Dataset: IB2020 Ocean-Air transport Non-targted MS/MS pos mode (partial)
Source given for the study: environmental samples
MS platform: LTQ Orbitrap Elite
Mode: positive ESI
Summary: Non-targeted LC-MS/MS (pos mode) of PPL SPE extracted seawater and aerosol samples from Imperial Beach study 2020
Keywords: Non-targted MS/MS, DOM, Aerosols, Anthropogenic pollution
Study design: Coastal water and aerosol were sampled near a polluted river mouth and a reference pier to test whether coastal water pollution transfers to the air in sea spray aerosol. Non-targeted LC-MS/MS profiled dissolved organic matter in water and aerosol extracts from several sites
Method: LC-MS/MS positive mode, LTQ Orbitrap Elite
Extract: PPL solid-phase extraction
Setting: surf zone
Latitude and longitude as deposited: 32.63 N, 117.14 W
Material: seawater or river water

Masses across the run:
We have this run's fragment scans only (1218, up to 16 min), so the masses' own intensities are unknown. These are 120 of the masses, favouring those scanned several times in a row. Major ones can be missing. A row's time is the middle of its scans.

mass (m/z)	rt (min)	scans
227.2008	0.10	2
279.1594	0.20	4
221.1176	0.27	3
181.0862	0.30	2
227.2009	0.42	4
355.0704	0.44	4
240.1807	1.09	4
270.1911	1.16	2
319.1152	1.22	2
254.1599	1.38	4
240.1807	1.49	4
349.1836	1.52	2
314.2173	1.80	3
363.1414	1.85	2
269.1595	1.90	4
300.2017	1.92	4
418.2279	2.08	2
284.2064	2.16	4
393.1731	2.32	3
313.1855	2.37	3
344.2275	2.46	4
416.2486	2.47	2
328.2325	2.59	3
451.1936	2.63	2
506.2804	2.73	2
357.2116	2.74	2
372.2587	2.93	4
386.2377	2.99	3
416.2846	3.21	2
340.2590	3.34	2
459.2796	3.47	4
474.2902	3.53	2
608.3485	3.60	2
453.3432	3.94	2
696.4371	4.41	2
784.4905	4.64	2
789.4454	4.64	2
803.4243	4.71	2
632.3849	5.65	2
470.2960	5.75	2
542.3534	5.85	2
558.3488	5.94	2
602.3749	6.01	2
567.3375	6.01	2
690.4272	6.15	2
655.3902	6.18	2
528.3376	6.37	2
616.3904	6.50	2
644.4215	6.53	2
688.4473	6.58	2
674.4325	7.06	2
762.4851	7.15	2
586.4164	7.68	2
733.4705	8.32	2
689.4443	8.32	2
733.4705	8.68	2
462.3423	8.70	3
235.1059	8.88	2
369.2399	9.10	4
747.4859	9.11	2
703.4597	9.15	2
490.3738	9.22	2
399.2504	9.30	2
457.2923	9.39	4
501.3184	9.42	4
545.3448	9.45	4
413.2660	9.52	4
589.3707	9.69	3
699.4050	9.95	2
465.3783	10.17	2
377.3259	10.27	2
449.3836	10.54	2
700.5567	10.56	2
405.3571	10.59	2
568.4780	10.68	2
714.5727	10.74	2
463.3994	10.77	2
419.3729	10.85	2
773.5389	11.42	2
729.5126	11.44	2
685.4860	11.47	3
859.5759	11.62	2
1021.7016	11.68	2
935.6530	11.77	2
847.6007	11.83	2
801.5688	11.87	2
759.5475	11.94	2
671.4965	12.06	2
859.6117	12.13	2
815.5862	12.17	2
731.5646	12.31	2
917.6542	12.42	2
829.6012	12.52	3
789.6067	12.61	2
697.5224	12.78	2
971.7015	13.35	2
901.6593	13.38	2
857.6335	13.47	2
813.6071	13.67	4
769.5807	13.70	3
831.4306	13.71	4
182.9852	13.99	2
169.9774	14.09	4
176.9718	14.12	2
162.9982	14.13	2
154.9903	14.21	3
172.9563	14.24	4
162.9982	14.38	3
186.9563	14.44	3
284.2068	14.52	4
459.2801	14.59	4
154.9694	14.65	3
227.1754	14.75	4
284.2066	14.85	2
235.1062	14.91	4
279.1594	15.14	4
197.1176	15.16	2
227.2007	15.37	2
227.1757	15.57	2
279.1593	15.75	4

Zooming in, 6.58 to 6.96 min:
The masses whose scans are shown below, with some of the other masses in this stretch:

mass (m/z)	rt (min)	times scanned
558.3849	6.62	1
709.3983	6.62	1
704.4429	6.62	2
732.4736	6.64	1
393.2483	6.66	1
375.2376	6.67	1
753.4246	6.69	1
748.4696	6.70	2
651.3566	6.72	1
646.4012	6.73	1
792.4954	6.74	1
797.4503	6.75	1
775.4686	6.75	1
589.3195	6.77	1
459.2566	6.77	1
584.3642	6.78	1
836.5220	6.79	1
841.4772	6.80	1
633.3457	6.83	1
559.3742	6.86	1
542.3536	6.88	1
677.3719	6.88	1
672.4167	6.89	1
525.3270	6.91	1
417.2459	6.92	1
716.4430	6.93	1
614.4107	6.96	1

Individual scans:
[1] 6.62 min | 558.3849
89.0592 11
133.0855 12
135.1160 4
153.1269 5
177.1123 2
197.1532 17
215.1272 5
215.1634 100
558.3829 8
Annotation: Tentative composition C26H56NO11+. This spectrum alone may not be enough to confirm it. Confidence 0.65.
Peak assignments: 89.0592 C4H9O2+; 135.1160 C10H15+; 153.1269 C10H17O+; 197.1532 C12H21O2+; 215.1272 C11H19O4+; 215.1634 C12H23O3+; 558.3829 C26H56NO11+ precursor

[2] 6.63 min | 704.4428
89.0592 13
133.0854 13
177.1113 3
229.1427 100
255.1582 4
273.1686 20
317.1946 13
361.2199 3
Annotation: C32H66NO15+; most likely C32H62O15 as [M+NH4]+. No structure assigned. Confidence 0.94.
Candidates for C32H62O15 [M+NH4]+, with the chance of each: 0.12 O=C(O)CCCCCCCCC(=O)OCCOCCOCCOCCOCCOCCOCCOCCOCCOCCOCCO (in silico); 0.04 O=C(CCCCCCCCC(=O)OCCOCCOCCOCCOCCOCCO)OCCOCCOCCOCCOCCO (in silico); 0.84 something else
Peak assignments: 89.0592 C4H9O2+; 229.1427 C12H21O4+; 255.1582 C14H23O4+; 273.1686 C14H25O5+; 317.1946 C16H29O6+

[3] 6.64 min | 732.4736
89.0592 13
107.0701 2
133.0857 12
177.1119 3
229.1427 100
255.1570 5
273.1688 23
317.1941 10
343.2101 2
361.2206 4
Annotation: Fragments with one fitting formula: 89.0592 C4H9O2+. No confident formula. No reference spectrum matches.

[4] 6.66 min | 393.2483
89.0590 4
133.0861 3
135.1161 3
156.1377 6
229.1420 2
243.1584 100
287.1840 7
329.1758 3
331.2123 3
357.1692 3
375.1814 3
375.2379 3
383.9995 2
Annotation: Ion C19H37O8+; neutral C19H36O8, RDBE 2; structure open.
Peak assignments: 243.1584 C13H23O4+; 287.1840 C15H27O5+

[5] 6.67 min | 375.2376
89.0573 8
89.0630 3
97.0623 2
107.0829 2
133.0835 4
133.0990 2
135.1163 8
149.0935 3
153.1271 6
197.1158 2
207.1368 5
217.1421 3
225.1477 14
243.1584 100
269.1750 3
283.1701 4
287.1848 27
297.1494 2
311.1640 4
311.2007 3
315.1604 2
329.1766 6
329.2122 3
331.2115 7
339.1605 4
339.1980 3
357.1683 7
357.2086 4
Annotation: Ranked ion formulas (unconfirmed): C19H35O7+ 0.68. The first would be C19H34O7 as [M+H]+. If C19H35O7+: assigned product ions: 331.2115 C17H31O6+, 287.1848 C15H27O5+, 243.1584 C13H23O4+, 225.1477 C13H21O3+, 153.1271 C10H17O+, 135.1163 C10H15+. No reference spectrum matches.

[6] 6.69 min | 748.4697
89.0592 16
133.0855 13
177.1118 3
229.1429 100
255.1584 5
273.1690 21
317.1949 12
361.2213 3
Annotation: C34H70NO16+; most likely C34H66O16 as [M+NH4]+. No structure assigned. Confidence 0.94.
Candidates for C34H66O16 [M+NH4]+, with the chance of each: 0.09 O=C(O)CCCCCCCCC(=O)OCCOCCOCCOCCOCCOCCOCCOCCOCCOCCOCCOCCO (in silico); 0.07 O=C(CCCCCCCCC(=O)OCCOCCOCCOCCOCCOCCO)OCCOCCOCCOCCOCCOCCO (in silico); 0.84 something else
Peak assignments: 89.0592 C4H9O2+; 229.1429 C12H21O4+; 255.1584 C14H23O4+; 273.1690 C14H25O5+; 317.1949 C16H29O6+

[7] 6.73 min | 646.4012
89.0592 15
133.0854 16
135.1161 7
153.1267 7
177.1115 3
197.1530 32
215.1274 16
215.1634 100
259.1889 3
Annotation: C29H60NO14+; most likely C29H56O14 as [M+NH4]+. No structure assigned. This scan alone may not settle the call. Confidence 0.91.
Candidates for C29H56O14 [M+NH4]+, with the chance of each: 0.07 COC(=O)CCCCCCC(=O)OCCOCCOCCOCCOCCOCCOCCOCCOCCOCCO (in silico); 0.03 O=C(O)CCCCCCCC(=O)OCCOCCOCCOCCOCCOCCOCCOCCOCCOCCO (in silico); 0.90 something else
Peak assignments: 89.0592 C4H9O2+; 135.1161 C10H15+; 153.1267 C10H17O+; 197.1530 C12H21O2+; 215.1274 C11H19O4+; 215.1634 C12H23O3+

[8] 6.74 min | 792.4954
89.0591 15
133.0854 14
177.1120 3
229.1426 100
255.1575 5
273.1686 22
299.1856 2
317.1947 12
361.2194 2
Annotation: C36H74NO17+; most likely C36H70O17 as [M+NH4]+. No structure assigned. Confidence 0.80.
Peak assignments: 89.0591 C4H9O2+; 229.1426 C12H21O4+; 255.1575 C14H23O4+; 273.1686 C14H25O5+; 317.1947 C16H29O6+

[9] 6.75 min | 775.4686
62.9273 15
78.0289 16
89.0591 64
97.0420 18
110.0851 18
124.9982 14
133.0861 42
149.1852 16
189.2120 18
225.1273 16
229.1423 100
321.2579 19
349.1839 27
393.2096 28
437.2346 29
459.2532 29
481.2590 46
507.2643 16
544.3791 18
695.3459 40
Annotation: Tentative composition C36H71O17+. Another ion of the same compound would help confirm this. Confidence 0.80.
Peak assignments: 89.0591 C4H9O2+; 225.1273 C16H17O+; 229.1423 C12H21O4+; 321.2579 C24H33+; 349.1839 C16H29O8+; 393.2096 C18H33O9+; 437.2346 C20H37O10+; 507.2643 C20H43O14+

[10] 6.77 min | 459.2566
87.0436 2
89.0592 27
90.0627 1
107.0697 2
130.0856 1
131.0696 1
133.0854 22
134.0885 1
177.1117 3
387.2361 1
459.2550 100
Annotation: Fragments with one fitting formula: 107.0697 C4H11O3+, 89.0592 C4H9O2+, 87.0436 C4H7O2+. Ranked ion formulas (unconfirmed): C21H40NaO9+ 0.27; C23H39O9+ 0.10. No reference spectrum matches.

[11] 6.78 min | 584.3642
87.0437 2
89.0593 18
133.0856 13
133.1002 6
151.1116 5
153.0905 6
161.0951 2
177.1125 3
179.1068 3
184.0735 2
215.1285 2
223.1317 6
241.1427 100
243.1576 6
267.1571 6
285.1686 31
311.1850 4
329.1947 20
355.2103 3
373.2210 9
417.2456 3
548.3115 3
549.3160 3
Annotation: Fragments with one fitting formula: 89.0593 C4H9O2+. No confident formula. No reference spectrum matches.

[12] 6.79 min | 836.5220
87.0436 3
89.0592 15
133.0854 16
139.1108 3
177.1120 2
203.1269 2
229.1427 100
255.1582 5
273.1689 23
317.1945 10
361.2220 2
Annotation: C38H78NO18+; most likely C38H74O18 as [M+NH4]+. No structure assigned. Confidence 0.89.
Candidates for C38H74O18 [M+NH4]+, with the chance of each: 0.09 O=C(O)CCCCCCCCC(=O)OCCOCCOCCOCCOCCOCCOCCOCCOCCOCCOCCOCCOCCOCCO (in silico); 0.04 O=C(CCCCCCCCC(=O)OCCOCCOCCOCCOCCOCCOCCO)OCCOCCOCCOCCOCCOCCOCCO (in silico); 0.87 something else
Peak assignments: 89.0592 C4H9O2+; 229.1427 C12H21O4+; 255.1582 C14H23O4+; 273.1689 C14H25O5+; 317.1945 C16H29O6+

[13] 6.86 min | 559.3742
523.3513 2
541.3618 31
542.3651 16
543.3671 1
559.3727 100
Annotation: Tentative composition C32H51N2O6+. Confidence 0.57.
Candidates for C32H50N2O6 [M+H]+, with the chance of each: 0.12 CC1CC(C)CC(C)C(O)C(C#N)=CC=CCC(C2CCCC2C(=O)N2CCOCC2)OC(=O)CC(O)C(C)C1; 0.04 CC1(C)CC(C(CC(=O)O)NC(=O)CON=C2C=C3CCC4C(CCC5(C)C4CCC5(C)O)C3(C)CC2)CCO1; 0.84 something else
Peak assignments: 523.3513 C32H47N2O4+ (loss of 2 H2O); 541.3618 C32H49N2O5+ (loss of H2O); 559.3727 C32H51N2O6+ precursor

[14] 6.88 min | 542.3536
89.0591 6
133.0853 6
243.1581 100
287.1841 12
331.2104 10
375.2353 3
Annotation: C25H52NO11+; most likely C25H48O11 as [M+NH4]+. No structure assigned. Confidence 0.97.
Candidates for C25H48O11 [M+NH4]+, with the chance of each: 0.16 O=C(O)CCCCCCCCCC(=O)OCCOCCOCCOCCOCCOCCOCCO (in silico); 0.84 something else
Peak assignments: 89.0591 C4H9O2+; 243.1581 C13H23O4+; 287.1841 C15H27O5+

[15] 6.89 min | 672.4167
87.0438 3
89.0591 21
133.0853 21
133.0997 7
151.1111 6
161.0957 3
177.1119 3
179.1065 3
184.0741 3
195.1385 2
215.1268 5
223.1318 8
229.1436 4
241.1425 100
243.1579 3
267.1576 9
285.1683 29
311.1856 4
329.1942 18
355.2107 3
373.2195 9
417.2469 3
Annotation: Tentative composition C31H62NO14+. Confidence 0.75.
Peak assignments: 89.0591 C4H9O2+; 151.1111 C10H15O+; 215.1268 C11H19O4+; 223.1318 C13H19O3+; 241.1425 C13H21O4+; 267.1576 C15H23O4+; 285.1683 C15H25O5+; 329.1942 C17H29O6+

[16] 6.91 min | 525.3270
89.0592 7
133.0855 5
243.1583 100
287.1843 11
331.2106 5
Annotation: Comes out with scan 14, and the two masses fit one molecule, C25H48O11, as [M+NH4]+ there and [M+H]+ here. So this ion is probably C25H49O11+.
Peak assignments: 89.0592 C4H9O2+; 243.1583 C13H23O4+; 287.1843 C15H27O5+; 331.2106 C17H31O6+

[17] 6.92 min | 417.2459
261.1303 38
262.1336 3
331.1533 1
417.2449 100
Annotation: C19H38NaO8+; most likely C19H38O8 as [M+Na]+. No structure assigned. Confidence 0.90.
Peak assignments: 261.1303 C10H22NaO6+; 417.2449 C19H38NaO8+ precursor

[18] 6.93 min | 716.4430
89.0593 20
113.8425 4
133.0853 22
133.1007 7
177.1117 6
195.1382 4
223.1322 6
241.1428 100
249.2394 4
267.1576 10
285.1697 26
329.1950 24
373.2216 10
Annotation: Ranked ion formulas (unconfirmed): C33H66NO15+ 0.61. The first would be C33H62O15 as [M+NH4]+. If C33H66NO15+: peaks explained: 373.2216 C19H33O7+, 329.1950 C17H29O6+, 285.1697 C15H25O5+, 267.1576 C15H23O4+, 241.1428 C13H21O4+, 223.1322 C13H19O3+, 177.1117 C8H17O4+, 89.0593 C4H9O2+. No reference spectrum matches.

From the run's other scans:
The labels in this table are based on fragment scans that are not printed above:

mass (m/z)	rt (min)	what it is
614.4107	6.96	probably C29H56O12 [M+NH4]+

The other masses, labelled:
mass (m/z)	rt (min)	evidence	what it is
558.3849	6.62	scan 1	tentatively C26H56NO11+
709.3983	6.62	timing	probably [M+Na]+ of the molecule that gives 704.4429 (C32H62O15), in a PEG-type series, so probably a contaminant
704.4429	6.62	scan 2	probably C32H62O15 [M+NH4]+, in a PEG-type series, so probably a contaminant
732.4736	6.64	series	probably a PEG-type polymer or detergent, in a series 44.026 Da apart in neutral mass
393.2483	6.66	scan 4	C19H37O8+
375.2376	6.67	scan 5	not assigned
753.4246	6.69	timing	probably [M+Na]+ of the molecule that gives 748.4696 (C34H66O16), in a PEG-type series, so probably a contaminant
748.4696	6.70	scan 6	probably C34H66O16 [M+NH4]+, in a PEG-type series, so probably a contaminant
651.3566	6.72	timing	probably [M+Na]+ of the molecule that gives 646.4012 (C29H56O14)
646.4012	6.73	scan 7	probably C29H56O14 [M+NH4]+
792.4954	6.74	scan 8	probably C36H70O17 [M+NH4]+, in a PEG-type series, so probably a contaminant
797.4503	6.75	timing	probably [M+Na]+ of the molecule that gives 792.4954 (C36H70O17), in a PEG-type series, so probably a contaminant
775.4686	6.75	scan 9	tentatively C36H71O17+
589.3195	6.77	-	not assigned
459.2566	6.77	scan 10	not assigned
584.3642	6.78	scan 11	not assigned
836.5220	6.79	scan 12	probably C38H74O18 [M+NH4]+, in a PEG-type series, so probably a contaminant
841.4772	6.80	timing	probably [M+Na]+ of the molecule that gives 836.5220 (C38H74O18), in a PEG-type series, so probably a contaminant
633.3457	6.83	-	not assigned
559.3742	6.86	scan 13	tentatively C32H51N2O6+
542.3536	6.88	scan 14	probably C25H48O11 [M+NH4]+
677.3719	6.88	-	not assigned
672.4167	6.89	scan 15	tentatively C31H62NO14+
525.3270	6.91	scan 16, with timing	probably [M+H]+ of the molecule that gives 542.3536 (C25H48O11)
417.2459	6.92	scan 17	probably C19H38O8 [M+Na]+
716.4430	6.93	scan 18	not assigned

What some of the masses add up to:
- At 6.62 min, 2 masses probably come from one molecule, C32H62O15, in a PEG-type series, so probably a contaminant: 704.4429 [M+NH4]+ and 709.3983 [M+Na]+.
- At 6.70 min, 2 masses probably come from one molecule, C34H66O16, in a PEG-type series, so probably a contaminant: 748.4696 [M+NH4]+ and 753.4246 [M+Na]+.
- At 6.73 min, 2 masses probably come from one molecule, C29H56O14: 646.4012 [M+NH4]+ and 651.3566 [M+Na]+.
- At 6.74 min, 2 masses probably come from one molecule, C36H70O17, in a PEG-type series, so probably a contaminant: 792.4954 [M+NH4]+ and 797.4503 [M+Na]+.
- At 6.79 min, 2 masses probably come from one molecule, C38H74O18, in a PEG-type series, so probably a contaminant: 836.5220 [M+NH4]+ and 841.4772 [M+Na]+.
- At 6.88 min, 2 masses probably come from one molecule, C25H48O11: 542.3536 [M+NH4]+ and 525.3270 [M+H]+.